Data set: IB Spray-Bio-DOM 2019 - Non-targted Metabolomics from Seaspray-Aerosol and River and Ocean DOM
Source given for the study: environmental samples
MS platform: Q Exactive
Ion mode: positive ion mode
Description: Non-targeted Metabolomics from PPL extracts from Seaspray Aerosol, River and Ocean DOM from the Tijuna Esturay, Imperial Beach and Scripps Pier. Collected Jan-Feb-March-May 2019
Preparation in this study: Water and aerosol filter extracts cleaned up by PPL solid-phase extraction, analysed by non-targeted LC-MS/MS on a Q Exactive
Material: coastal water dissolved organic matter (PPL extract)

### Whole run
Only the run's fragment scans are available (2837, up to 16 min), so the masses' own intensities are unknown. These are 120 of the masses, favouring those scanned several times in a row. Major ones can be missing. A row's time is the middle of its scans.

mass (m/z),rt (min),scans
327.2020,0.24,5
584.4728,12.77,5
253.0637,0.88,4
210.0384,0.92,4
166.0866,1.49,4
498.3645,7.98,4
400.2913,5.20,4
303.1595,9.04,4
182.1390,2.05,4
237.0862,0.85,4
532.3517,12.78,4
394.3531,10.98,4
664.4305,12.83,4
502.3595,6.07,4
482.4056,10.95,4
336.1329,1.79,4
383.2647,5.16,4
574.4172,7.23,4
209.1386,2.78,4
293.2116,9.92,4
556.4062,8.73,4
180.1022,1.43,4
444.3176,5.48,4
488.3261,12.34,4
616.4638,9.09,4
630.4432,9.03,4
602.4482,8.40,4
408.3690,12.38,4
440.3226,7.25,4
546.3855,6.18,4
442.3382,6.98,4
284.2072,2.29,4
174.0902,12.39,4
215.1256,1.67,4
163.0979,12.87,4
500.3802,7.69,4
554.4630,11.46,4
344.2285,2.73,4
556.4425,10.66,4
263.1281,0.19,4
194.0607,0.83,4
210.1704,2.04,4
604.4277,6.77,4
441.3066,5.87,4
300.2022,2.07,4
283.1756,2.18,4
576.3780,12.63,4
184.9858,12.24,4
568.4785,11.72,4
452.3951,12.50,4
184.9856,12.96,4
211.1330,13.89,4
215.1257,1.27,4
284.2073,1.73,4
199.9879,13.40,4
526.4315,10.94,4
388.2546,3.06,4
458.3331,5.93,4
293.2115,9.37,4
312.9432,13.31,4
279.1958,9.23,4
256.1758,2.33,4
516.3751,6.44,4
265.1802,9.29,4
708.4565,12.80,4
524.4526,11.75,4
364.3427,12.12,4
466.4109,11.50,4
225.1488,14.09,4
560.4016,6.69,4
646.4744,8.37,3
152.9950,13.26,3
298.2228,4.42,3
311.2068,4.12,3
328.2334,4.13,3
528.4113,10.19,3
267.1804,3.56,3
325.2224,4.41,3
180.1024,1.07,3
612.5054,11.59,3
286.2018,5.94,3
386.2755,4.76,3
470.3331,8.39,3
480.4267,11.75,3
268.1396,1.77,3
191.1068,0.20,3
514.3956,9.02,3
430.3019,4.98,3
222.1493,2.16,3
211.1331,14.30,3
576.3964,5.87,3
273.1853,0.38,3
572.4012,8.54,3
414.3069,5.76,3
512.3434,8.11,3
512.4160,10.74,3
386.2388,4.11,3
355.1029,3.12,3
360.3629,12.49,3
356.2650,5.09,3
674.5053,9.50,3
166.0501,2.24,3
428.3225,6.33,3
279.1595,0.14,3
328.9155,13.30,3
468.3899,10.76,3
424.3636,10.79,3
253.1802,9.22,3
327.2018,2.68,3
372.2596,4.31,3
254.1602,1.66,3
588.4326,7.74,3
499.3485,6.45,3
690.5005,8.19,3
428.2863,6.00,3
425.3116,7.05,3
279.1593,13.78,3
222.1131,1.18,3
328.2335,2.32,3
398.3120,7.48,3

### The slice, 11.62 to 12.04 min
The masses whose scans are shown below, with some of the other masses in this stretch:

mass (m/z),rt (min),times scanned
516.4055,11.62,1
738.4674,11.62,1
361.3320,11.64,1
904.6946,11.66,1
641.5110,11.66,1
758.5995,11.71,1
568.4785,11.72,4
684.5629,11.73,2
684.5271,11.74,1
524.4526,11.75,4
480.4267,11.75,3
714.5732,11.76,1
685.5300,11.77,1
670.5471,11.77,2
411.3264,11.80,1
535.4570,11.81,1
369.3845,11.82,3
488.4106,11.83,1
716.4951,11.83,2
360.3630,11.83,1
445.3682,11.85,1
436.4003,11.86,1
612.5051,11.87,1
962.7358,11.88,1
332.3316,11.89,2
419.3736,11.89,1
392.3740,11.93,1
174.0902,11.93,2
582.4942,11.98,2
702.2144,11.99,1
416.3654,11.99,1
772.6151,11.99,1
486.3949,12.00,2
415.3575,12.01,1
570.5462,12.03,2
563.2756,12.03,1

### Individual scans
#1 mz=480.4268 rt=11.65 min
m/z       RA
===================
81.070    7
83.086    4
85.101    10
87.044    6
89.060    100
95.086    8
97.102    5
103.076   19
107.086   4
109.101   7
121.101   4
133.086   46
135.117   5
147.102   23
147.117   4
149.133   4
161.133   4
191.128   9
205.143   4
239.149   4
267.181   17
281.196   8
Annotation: C26H58NO6+; most likely C26H54O6 as [M+NH4]+. No structure assigned. Class: Organooxygen compounds.
Possible structures for C26H54O6 [M+NH4]+ (probability):
CCCCCCCCCCCCCCOCC(C)OCC(C)OCCOCCOCCO: 0.21
2-[2-[2-[2-(2-hexadecoxyethoxy)ethoxy]ethoxy]ethoxy]ethanol, CCCCCCCCCCCCCCCCOCCOCCOCCOCCOCCO: 0.04
none of these: 0.75
Peak assignments:
281.196 = C13H29O6+ loss of C13H29N
267.181 = C12H27O6+
191.128 = C9H19O4+
147.102 = C7H15O3+
135.117 = C10H15+
109.101 = C8H13+
107.086 = C8H11+
103.076 = C5H11O2+
97.102 = C7H13+
95.086 = C7H11+
87.044 = C4H7O2+
85.101 = C6H13+
83.086 = C6H11+
81.070 = C6H9+

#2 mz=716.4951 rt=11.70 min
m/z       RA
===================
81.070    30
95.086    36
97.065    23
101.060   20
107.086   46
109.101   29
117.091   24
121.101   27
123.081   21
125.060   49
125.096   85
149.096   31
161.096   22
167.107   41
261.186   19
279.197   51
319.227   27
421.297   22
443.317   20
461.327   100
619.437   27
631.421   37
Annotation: Composition C38H70NO11+; not identified further.
Peak assignments:
631.421 = C37H59O8+
421.297 = C25H41O5+
319.227 = C20H31O3+
279.197 = C17H27O3+
261.186 = C17H25O2+
167.107 = C10H15O2+
161.096 = C11H13O+
149.096 = C10H13O+
125.096 = C8H13O+
125.060 = C7H9O2+
123.081 = C8H11O+
121.101 = C9H13+
117.091 = C6H13O2+
109.101 = C8H13+
107.086 = C8H11+
101.060 = C5H9O2+
97.065 = C6H9O+
95.086 = C7H11+
81.070 = C6H9+

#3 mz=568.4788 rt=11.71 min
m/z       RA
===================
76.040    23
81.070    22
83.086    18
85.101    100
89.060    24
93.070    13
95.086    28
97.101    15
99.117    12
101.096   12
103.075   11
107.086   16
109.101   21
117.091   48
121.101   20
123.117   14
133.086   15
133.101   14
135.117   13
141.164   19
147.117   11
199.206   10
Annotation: Composition C30H66NO8+; not identified further. This scan alone may not settle the call.
Peak assignments:
199.206 = C13H27O+
147.117 = C11H15+
141.164 = C10H21+
135.117 = C10H15+
123.117 = C9H15+
121.101 = C9H13+
117.091 = C6H13O2+
109.101 = C8H13+
107.086 = C8H11+
103.075 = C5H11O2+
101.096 = C6H13O+
99.117 = C7H15+
97.101 = C7H13+
95.086 = C7H11+
93.070 = C7H9+
85.101 = C6H13+
83.086 = C6H11+
81.070 = C6H9+

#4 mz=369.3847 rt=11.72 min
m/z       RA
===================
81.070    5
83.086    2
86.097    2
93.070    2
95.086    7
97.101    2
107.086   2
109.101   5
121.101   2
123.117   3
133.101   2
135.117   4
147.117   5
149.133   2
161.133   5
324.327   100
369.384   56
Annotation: Likely Stearamidopropyl dimethylamine, CCCCCCCCCCCCCCCCCC(=O)NCCCN(C)C or a close isomer (C23H48N2O, [M+H]+). Class: Fatty Acyls.
Peak assignments:
369.384 = precursor
324.327 = C21H42NO+ loss of C2H7N
161.133 = C12H17+
147.117 = C11H15+
109.101 = C8H13+
95.086 = C7H11+
81.070 = C6H9+

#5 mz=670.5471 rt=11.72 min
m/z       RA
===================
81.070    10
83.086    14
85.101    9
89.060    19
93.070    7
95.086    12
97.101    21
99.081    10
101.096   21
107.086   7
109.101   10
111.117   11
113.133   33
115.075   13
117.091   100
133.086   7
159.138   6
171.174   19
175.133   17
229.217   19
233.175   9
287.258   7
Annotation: C35H76NO10+; most likely C35H72O10 as [M+NH4]+. No structure assigned.
Possible structures for C35H72O10 [M+NH4]+ (probability):
CCCCCCCCOCC(C)OCC(C)OCC(C)OCC(C)OCC(C)OCC(C)OCC(C)OCC(C)OCC(C)O (in silico): 0.14
none of these: 0.86
Peak assignments:
287.258 = C17H35O3+
233.175 = C12H25O4+
229.217 = C14H29O2+
175.133 = C9H19O3+
171.174 = C11H23O+
159.138 = C9H19O2+
117.091 = C6H13O2+
115.075 = C6H11O2+
113.133 = C8H17+
111.117 = C8H15+
109.101 = C8H13+
107.086 = C8H11+
101.096 = C6H13O+
99.081 = C6H11O+
97.101 = C7H13+
95.086 = C7H11+
93.070 = C7H9+
85.101 = C6H13+
83.086 = C6H11+
81.070 = C6H9+

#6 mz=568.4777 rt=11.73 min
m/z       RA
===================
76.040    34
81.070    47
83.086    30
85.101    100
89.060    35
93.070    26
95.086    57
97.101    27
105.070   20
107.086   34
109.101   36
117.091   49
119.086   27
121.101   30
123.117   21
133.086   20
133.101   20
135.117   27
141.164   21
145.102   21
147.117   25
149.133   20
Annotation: Best ion formula, uncertain: C30H66NO8+. This scan alone may not settle the call.
Peak assignments:
149.133 = C11H17+
147.117 = C11H15+
145.102 = C11H13+
141.164 = C10H21+
135.117 = C10H15+
123.117 = C9H15+
121.101 = C9H13+
119.086 = C9H11+
117.091 = C6H13O2+
109.101 = C8H13+
107.086 = C8H11+
105.070 = C8H9+
97.101 = C7H13+
95.086 = C7H11+
93.070 = C7H9+
85.101 = C6H13+
83.086 = C6H11+
81.070 = C6H9+

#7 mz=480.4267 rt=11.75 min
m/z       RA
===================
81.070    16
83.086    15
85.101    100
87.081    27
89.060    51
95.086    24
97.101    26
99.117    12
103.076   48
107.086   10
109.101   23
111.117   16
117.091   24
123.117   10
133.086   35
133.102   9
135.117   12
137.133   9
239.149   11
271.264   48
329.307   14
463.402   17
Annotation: C26H58NO6+; most likely C26H54O6 as [M+NH4]+. No structure assigned. Class: Organooxygen compounds.
Possible structures for C26H54O6 [M+NH4]+ (probability):
CCCCCCCCCCCCOCCOCC(C)OCC(C)OCC(C)OCC(C)O (in silico): 0.10
none of these: 0.90
Peak assignments:
463.402 = C26H55O6+ loss of NH3
239.149 = C10H23O6+
137.133 = C10H17+
135.117 = C10H15+
123.117 = C9H15+
117.091 = C6H13O2+
111.117 = C8H15+
109.101 = C8H13+
107.086 = C8H11+
103.076 = C5H11O2+
99.117 = C7H15+
97.101 = C7H13+
95.086 = C7H11+
87.081 = C5H11O+
85.101 = C6H13+
83.086 = C6H11+
81.070 = C6H9+

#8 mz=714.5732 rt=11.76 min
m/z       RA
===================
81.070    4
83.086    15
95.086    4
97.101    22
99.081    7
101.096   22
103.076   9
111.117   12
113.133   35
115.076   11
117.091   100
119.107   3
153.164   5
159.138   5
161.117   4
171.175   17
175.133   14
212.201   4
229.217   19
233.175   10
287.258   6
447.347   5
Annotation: C37H80NO11+; most likely C37H76O11 as [M+NH4]+. No structure assigned. Class: Organooxygen compounds.
Peak assignments:
287.258 = C17H35O3+
233.175 = C12H25O4+
229.217 = C14H29O2+
175.133 = C9H19O3+
171.175 = C11H23O+
159.138 = C9H19O2+
153.164 = C11H21+
117.091 = C6H13O2+
115.076 = C6H11O2+
113.133 = C8H17+
111.117 = C8H15+
103.076 = C5H11O2+
101.096 = C6H13O+
99.081 = C6H11O+
97.101 = C7H13+
83.086 = C6H11+

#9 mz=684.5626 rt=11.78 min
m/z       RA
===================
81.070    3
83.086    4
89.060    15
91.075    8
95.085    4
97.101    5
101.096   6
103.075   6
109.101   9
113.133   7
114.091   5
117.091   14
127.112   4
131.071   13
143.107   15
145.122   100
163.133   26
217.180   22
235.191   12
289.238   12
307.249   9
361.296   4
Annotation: Best ion formula, uncertain: C36H78NO10+.
Possible structures for C36H74O10 [M+NH4]+ (probability):
OCCCCOCCCCOCCCCOCCCCOCCCCOCCCCOCCCCOCCCCOCCCCO: 0.22
none of these: 0.78
Peak assignments:
361.296 = C20H41O5+
307.249 = C16H35O5+
289.238 = C16H33O4+
235.191 = C12H27O4+
217.180 = C12H25O3+
163.133 = C8H19O3+
145.122 = C8H17O2+
143.107 = C8H15O2+
131.071 = C6H11O3+
127.112 = C8H15O+
117.091 = C6H13O2+
113.133 = C8H17+
109.101 = C8H13+
103.075 = C5H11O2+
101.096 = C6H13O+
97.101 = C7H13+
95.085 = C7H11+
91.075 = C4H11O2+

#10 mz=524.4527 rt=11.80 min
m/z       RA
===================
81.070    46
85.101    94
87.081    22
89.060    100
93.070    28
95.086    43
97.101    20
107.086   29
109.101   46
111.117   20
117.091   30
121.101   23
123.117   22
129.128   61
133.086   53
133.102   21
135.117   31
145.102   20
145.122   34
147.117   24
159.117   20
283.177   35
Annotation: Best ion formula, uncertain: C28H62NO7+.
Possible structures for C28H58O7 [M+NH4]+ (probability):
CCCCCCCCCCCCCCCCOCCOCCOCCOCCOCCOCCO: 0.32
none of these: 0.68
Peak assignments:
159.117 = C12H15+
147.117 = C11H15+
145.122 = C8H17O2+
145.102 = C11H13+
135.117 = C10H15+
129.128 = C8H17O+
123.117 = C9H15+
121.101 = C9H13+
117.091 = C6H13O2+
111.117 = C8H15+
109.101 = C8H13+
107.086 = C8H11+
97.101 = C7H13+
95.086 = C7H11+
93.070 = C7H9+
87.081 = C5H11O+
85.101 = C6H13+
81.070 = C6H9+

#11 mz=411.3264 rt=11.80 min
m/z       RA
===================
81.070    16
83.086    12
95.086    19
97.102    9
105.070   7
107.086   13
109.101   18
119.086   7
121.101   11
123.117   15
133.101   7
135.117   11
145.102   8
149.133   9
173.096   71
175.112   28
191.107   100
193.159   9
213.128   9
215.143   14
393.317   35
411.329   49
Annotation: Composition C28H43O2+; not identified further.
Peak assignments:
411.329 = precursor
393.317 = C28H41O+ loss of H2O
215.143 = C15H19O+ loss of C13H24O
213.128 = C15H17O+ loss of C13H26O
193.159 = C13H21O+
191.107 = C12H15O2+
175.112 = C12H15O+
173.096 = C12H13O+
149.133 = C11H17+
145.102 = C11H13+
135.117 = C10H15+
123.117 = C9H15+
121.101 = C9H13+
119.086 = C9H11+
109.101 = C8H13+
107.086 = C8H11+
105.070 = C8H9+
97.102 = C7H13+
95.086 = C7H11+
83.086 = C6H11+
81.070 = C6H9+

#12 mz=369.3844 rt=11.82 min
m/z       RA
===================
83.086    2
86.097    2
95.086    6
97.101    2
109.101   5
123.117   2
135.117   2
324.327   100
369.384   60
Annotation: Likely Stearamidopropyl dimethylamine, CCCCCCCCCCCCCCCCCC(=O)NCCCN(C)C or a close isomer (C23H48N2O, [M+H]+). Class: Fatty Acyls.
Peak assignments:
369.384 = precursor
324.327 = C21H42NO+ loss of C2H7N
109.101 = C8H13+
95.086 = C7H11+

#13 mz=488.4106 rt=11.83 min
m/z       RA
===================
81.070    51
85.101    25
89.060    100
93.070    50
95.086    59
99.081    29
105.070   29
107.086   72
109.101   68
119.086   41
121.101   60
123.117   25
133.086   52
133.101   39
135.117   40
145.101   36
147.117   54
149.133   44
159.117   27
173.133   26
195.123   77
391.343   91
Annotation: C31H54NO3+; most likely C31H50O3 as [M+NH4]+. No structure assigned.
Peak assignments:
173.133 = C13H17+
159.117 = C12H15+
149.133 = C11H17+
147.117 = C11H15+
145.101 = C11H13+
135.117 = C10H15+
123.117 = C9H15+
121.101 = C9H13+
119.086 = C9H11+
109.101 = C8H13+
107.086 = C8H11+
105.070 = C8H9+
99.081 = C6H11O+
95.086 = C7H11+
93.070 = C7H9+
85.101 = C6H13+
81.070 = C6H9+

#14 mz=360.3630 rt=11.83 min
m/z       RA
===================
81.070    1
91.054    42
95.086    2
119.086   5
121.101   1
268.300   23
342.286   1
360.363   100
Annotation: Cetalkonium, CCCCCCCCCCCCCCCC[N+](C)(C)Cc1ccccc1 or a close isomer (C25H46N, [M]+). Class: Benzene and substituted derivatives.
Peak assignments:
360.363 = precursor
268.300 = C18H38N+ loss of C7H8
119.086 = C9H11+
91.054 = C7H7+

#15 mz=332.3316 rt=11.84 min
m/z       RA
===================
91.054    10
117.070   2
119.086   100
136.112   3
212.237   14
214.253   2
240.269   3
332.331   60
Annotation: Composition C23H42N+; not identified further. Class: Benzene and substituted derivatives.
Peak assignments:
332.331 = precursor
212.237 = C14H30N+ loss of C9H12
119.086 = C9H11+
91.054 = C7H7+

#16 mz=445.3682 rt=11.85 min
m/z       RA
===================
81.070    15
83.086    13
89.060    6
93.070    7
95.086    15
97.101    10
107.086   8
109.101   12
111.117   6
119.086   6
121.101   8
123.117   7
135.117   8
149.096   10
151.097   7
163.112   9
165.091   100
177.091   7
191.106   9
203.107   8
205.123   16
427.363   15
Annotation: Composition C29H49O3+; not identified further. Class: Prenol lipids.
Possible structures for C29H48O3 [M+H]+ (probability):
Cc1c(C)c2c(c(C)c1O)CC(=O)C(C)(CCCC(C)CCCC(C)CCCC(C)C)O2: 0.09
Cc1c(C)c2c(c(C)c1O)CCC(C)(CCCC(C)CCCC(C)CCCC1(C)CO1)O2 (in silico): 0.07
Cc1c(C)c2c(c(C)c1O)CCC(C)(CCCC(C)CCCC(C)CCC1OC1(C)C)O2 (in silico): 0.03
none of these: 0.81
Peak assignments:
205.123 = C13H17O2+
203.107 = C13H15O2+
191.106 = C12H15O2+
177.091 = C11H13O2+
165.091 = C10H13O2+
163.112 = C11H15O+
149.096 = C10H13O+
135.117 = C10H15+
123.117 = C9H15+
121.101 = C9H13+
119.086 = C9H11+
111.117 = C8H15+
109.101 = C8H13+
107.086 = C8H11+
97.101 = C7H13+
95.086 = C7H11+
93.070 = C7H9+
83.086 = C6H11+
81.070 = C6H9+

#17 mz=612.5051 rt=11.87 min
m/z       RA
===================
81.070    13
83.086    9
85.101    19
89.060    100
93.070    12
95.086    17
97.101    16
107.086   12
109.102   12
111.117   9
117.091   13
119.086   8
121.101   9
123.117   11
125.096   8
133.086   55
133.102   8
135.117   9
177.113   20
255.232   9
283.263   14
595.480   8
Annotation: [M+NH4]+ of C32H66O9; a weak lead is CCCCCCCCCCCCCCCCOCCOCCOCCOCCOCCOCCOCCOCCO or something close to it.
Possible structures for C32H66O9 [M+NH4]+ (probability):
CCCCCCCCCCCCCCCCOCCOCCOCCOCCOCCOCCOCCOCCO: 0.16
none of these: 0.84
Peak assignments:
595.480 = C32H67O9+ loss of NH3
283.263 = C18H35O2+
255.232 = C16H31O2+
135.117 = C10H15+
125.096 = C8H13O+
123.117 = C9H15+
121.101 = C9H13+
119.086 = C9H11+
117.091 = C6H13O2+
111.117 = C8H15+
109.102 = C8H13+
107.086 = C8H11+
97.101 = C7H13+
95.086 = C7H11+
93.070 = C7H9+
85.101 = C6H13+
83.086 = C6H11+
81.070 = C6H9+

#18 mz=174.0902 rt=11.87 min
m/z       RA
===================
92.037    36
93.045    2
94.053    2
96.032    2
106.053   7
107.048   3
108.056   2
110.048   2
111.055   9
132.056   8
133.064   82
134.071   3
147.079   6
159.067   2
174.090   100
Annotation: By mass alone: 132.056 C7H6N3+.

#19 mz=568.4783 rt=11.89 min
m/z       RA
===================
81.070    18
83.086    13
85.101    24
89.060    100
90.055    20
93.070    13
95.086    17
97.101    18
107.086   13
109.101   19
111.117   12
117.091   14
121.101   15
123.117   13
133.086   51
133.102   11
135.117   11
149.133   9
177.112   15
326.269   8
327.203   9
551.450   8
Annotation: C30H66NO8+; most likely C30H62O8 as [M+NH4]+. No structure assigned.
Possible structures for C30H62O8 [M+NH4]+ (probability):
CCCCCCCCCCCCCCCCOCCOCCOCCOCCOCCOCCOCCO: 0.27
none of these: 0.73
Peak assignments:
327.203 = C14H31O8+
149.133 = C11H17+
135.117 = C10H15+
123.117 = C9H15+
121.101 = C9H13+
117.091 = C6H13O2+
111.117 = C8H15+
109.101 = C8H13+
107.086 = C8H11+
97.101 = C7H13+
95.086 = C7H11+
93.070 = C7H9+
85.101 = C6H13+
83.086 = C6H11+
81.070 = C6H9+

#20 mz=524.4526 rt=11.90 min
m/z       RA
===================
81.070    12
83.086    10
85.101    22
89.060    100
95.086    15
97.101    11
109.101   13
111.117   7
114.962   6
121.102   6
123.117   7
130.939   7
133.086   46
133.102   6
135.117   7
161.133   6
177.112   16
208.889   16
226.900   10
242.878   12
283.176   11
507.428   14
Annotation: [M+NH4]+ of C28H58O7; a weak lead is CCCCCCCCCCCCCCCCOCCOCCOCCOCCOCCOCCO or something close to it.
Possible structures for C28H58O7 [M+NH4]+ (probability):
CCCCCCCCCCCCCCCCOCCOCCOCCOCCOCCOCCO: 0.20
none of these: 0.80
Peak assignments:
507.428 = C28H59O7+ loss of NH3
283.176 = C12H27O7+
161.133 = C12H17+
135.117 = C10H15+
123.117 = C9H15+
121.102 = C9H13+
111.117 = C8H15+
109.101 = C8H13+
97.101 = C7H13+
95.086 = C7H11+
85.101 = C6H13+
83.086 = C6H11+
81.070 = C6H9+

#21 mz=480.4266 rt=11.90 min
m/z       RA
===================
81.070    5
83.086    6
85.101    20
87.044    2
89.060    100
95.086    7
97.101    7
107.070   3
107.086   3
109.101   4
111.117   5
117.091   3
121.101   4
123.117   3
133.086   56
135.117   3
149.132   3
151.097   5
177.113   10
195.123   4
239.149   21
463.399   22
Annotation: [M+NH4]+ of C26H54O6; a weak lead is 2-[2-[2-[2-(2-hexadecoxyethoxy)ethoxy]ethoxy]ethoxy]ethanol, CCCCCCCCCCCCCCCCOCCOCCOCCOCCOCCO or something close to it. Class: Organooxygen compounds.
Peak assignments:
463.399 = C26H55O6+ loss of NH3
239.149 = C10H23O6+
151.097 = C6H15O4+
111.117 = C8H15+
97.101 = C7H13+
95.086 = C7H11+
85.101 = C6H13+
83.086 = C6H11+
81.070 = C6H9+

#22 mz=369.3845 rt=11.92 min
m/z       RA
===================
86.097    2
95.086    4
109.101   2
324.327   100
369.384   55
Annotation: Likely Stearamidopropyl dimethylamine, CCCCCCCCCCCCCCCCCC(=O)NCCCN(C)C or a close isomer (C23H48N2O, [M+H]+).
Peak assignments:
369.384 = precursor
324.327 = C21H42NO+ loss of C2H7N

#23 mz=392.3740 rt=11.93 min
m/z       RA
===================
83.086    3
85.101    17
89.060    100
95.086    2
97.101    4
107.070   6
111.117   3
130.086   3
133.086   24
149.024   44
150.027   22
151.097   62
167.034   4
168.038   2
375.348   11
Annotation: C22H50NO4+; most likely C22H46O4 as [M+NH4]+. No structure assigned.
Possible structures for C22H46O4 [M+NH4]+ (probability):
2-[2-(2-hexadecoxyethoxy)ethoxy]ethanol, CCCCCCCCCCCCCCCCOCCOCCOCCO: 0.52
2-[2-[2-(2-hexyldecoxy)ethoxy]ethoxy]ethanol, CCCCCCCCC(CCCCCC)COCCOCCOCCO: 0.04
CC(C)CCCCCCCCCCCCCOCCOCCOCCO (in silico): 0.03
none of these: 0.41
Peak assignments:
375.348 = C22H47O4+ loss of NH3
151.097 = C6H15O4+
107.070 = C4H11O3+
85.101 = C6H13+

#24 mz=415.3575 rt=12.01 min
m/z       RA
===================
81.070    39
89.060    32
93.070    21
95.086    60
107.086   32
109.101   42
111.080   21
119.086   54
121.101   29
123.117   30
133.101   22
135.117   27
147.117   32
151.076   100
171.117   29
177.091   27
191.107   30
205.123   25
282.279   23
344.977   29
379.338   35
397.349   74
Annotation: C28H47O2+; most likely C28H46O2 as [M+H]+. No structure assigned. Class: Steroids and steroid derivatives.
Peak assignments:
379.338 = C28H43+ loss of 2 H2O
205.123 = C13H17O2+
191.107 = C12H15O2+
177.091 = C11H13O2+
171.117 = C13H15+
151.076 = C9H11O2+
147.117 = C11H15+
135.117 = C10H15+
123.117 = C9H15+
121.101 = C9H13+
119.086 = C9H11+
111.080 = C7H11O+
109.101 = C8H13+
107.086 = C8H11+
95.086 = C7H11+
93.070 = C7H9+
81.070 = C6H9+

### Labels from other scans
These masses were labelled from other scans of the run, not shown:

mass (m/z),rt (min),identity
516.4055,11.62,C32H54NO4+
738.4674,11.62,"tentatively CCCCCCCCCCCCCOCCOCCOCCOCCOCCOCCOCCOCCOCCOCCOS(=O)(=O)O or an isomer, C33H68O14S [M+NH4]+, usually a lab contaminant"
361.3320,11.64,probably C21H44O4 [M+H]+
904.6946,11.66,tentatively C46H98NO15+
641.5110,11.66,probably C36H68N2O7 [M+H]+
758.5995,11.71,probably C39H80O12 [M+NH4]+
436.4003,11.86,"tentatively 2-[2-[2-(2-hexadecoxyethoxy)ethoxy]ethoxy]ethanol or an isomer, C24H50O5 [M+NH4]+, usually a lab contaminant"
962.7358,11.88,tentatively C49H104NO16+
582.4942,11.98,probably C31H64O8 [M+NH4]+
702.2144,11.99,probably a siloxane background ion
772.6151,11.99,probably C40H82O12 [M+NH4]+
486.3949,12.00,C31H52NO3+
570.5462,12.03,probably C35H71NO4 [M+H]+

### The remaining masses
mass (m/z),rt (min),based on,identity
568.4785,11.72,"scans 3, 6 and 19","probably C30H62O8 [M+NH4]+, in a PEG-type series, so probably a contaminant"
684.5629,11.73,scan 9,tentatively C36H78NO10+
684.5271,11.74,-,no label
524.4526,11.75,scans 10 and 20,"tentatively CCCCCCCCCCCCCCCCOCCOCCOCCOCCOCCOCCO or an isomer, C28H58O7 [M+NH4]+, usually a lab contaminant"
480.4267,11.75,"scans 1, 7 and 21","tentatively 2-[2-[2-[2-(2-hexadecoxyethoxy)ethoxy]ethoxy]ethoxy]ethanol or an isomer, C26H54O6 [M+NH4]+, usually a lab contaminant"
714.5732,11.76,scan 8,probably C37H76O11 [M+NH4]+
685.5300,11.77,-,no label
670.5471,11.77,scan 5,probably C35H72O10 [M+NH4]+
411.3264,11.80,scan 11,C28H43O2+
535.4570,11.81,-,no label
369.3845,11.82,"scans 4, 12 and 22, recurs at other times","likely Stearamidopropyl dimethylamine or an isomer, C23H48N2O [M+H]+, usually a lab contaminant (perhaps background, or a peak's tail)"
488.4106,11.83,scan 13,probably C31H50O3 [M+NH4]+
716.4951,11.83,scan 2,C38H70NO11+
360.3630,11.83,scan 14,"Cetalkonium or an isomer, C25H46N [M]+, usually a lab contaminant"
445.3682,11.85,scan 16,C29H49O3+
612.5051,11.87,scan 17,"tentatively CCCCCCCCCCCCCCCCOCCOCCOCCOCCOCCOCCOCCOCCO or an isomer, C32H66O9 [M+NH4]+, usually a lab contaminant"
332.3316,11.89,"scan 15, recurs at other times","C23H42N+ (perhaps background, or a peak's tail)"
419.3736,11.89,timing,"probably [M+H]+ of the molecule that gives 436.4003 (C24H50O5), usually a lab contaminant"
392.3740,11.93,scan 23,"probably C22H46O4 [M+NH4]+, in a PEG-type series, so probably a contaminant"
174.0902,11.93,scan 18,no label
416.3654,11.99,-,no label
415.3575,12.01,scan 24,probably C28H46O2 [M+H]+
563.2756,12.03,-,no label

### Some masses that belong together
- At 11.86 min, 2 masses probably come from one molecule, tentatively 2-[2-[2-(2-hexadecoxyethoxy)ethoxy]ethoxy]ethanol or an isomer (C24H50O5), usually a lab contaminant: 436.4003 [M+NH4]+ and 419.3736 [M+H]+.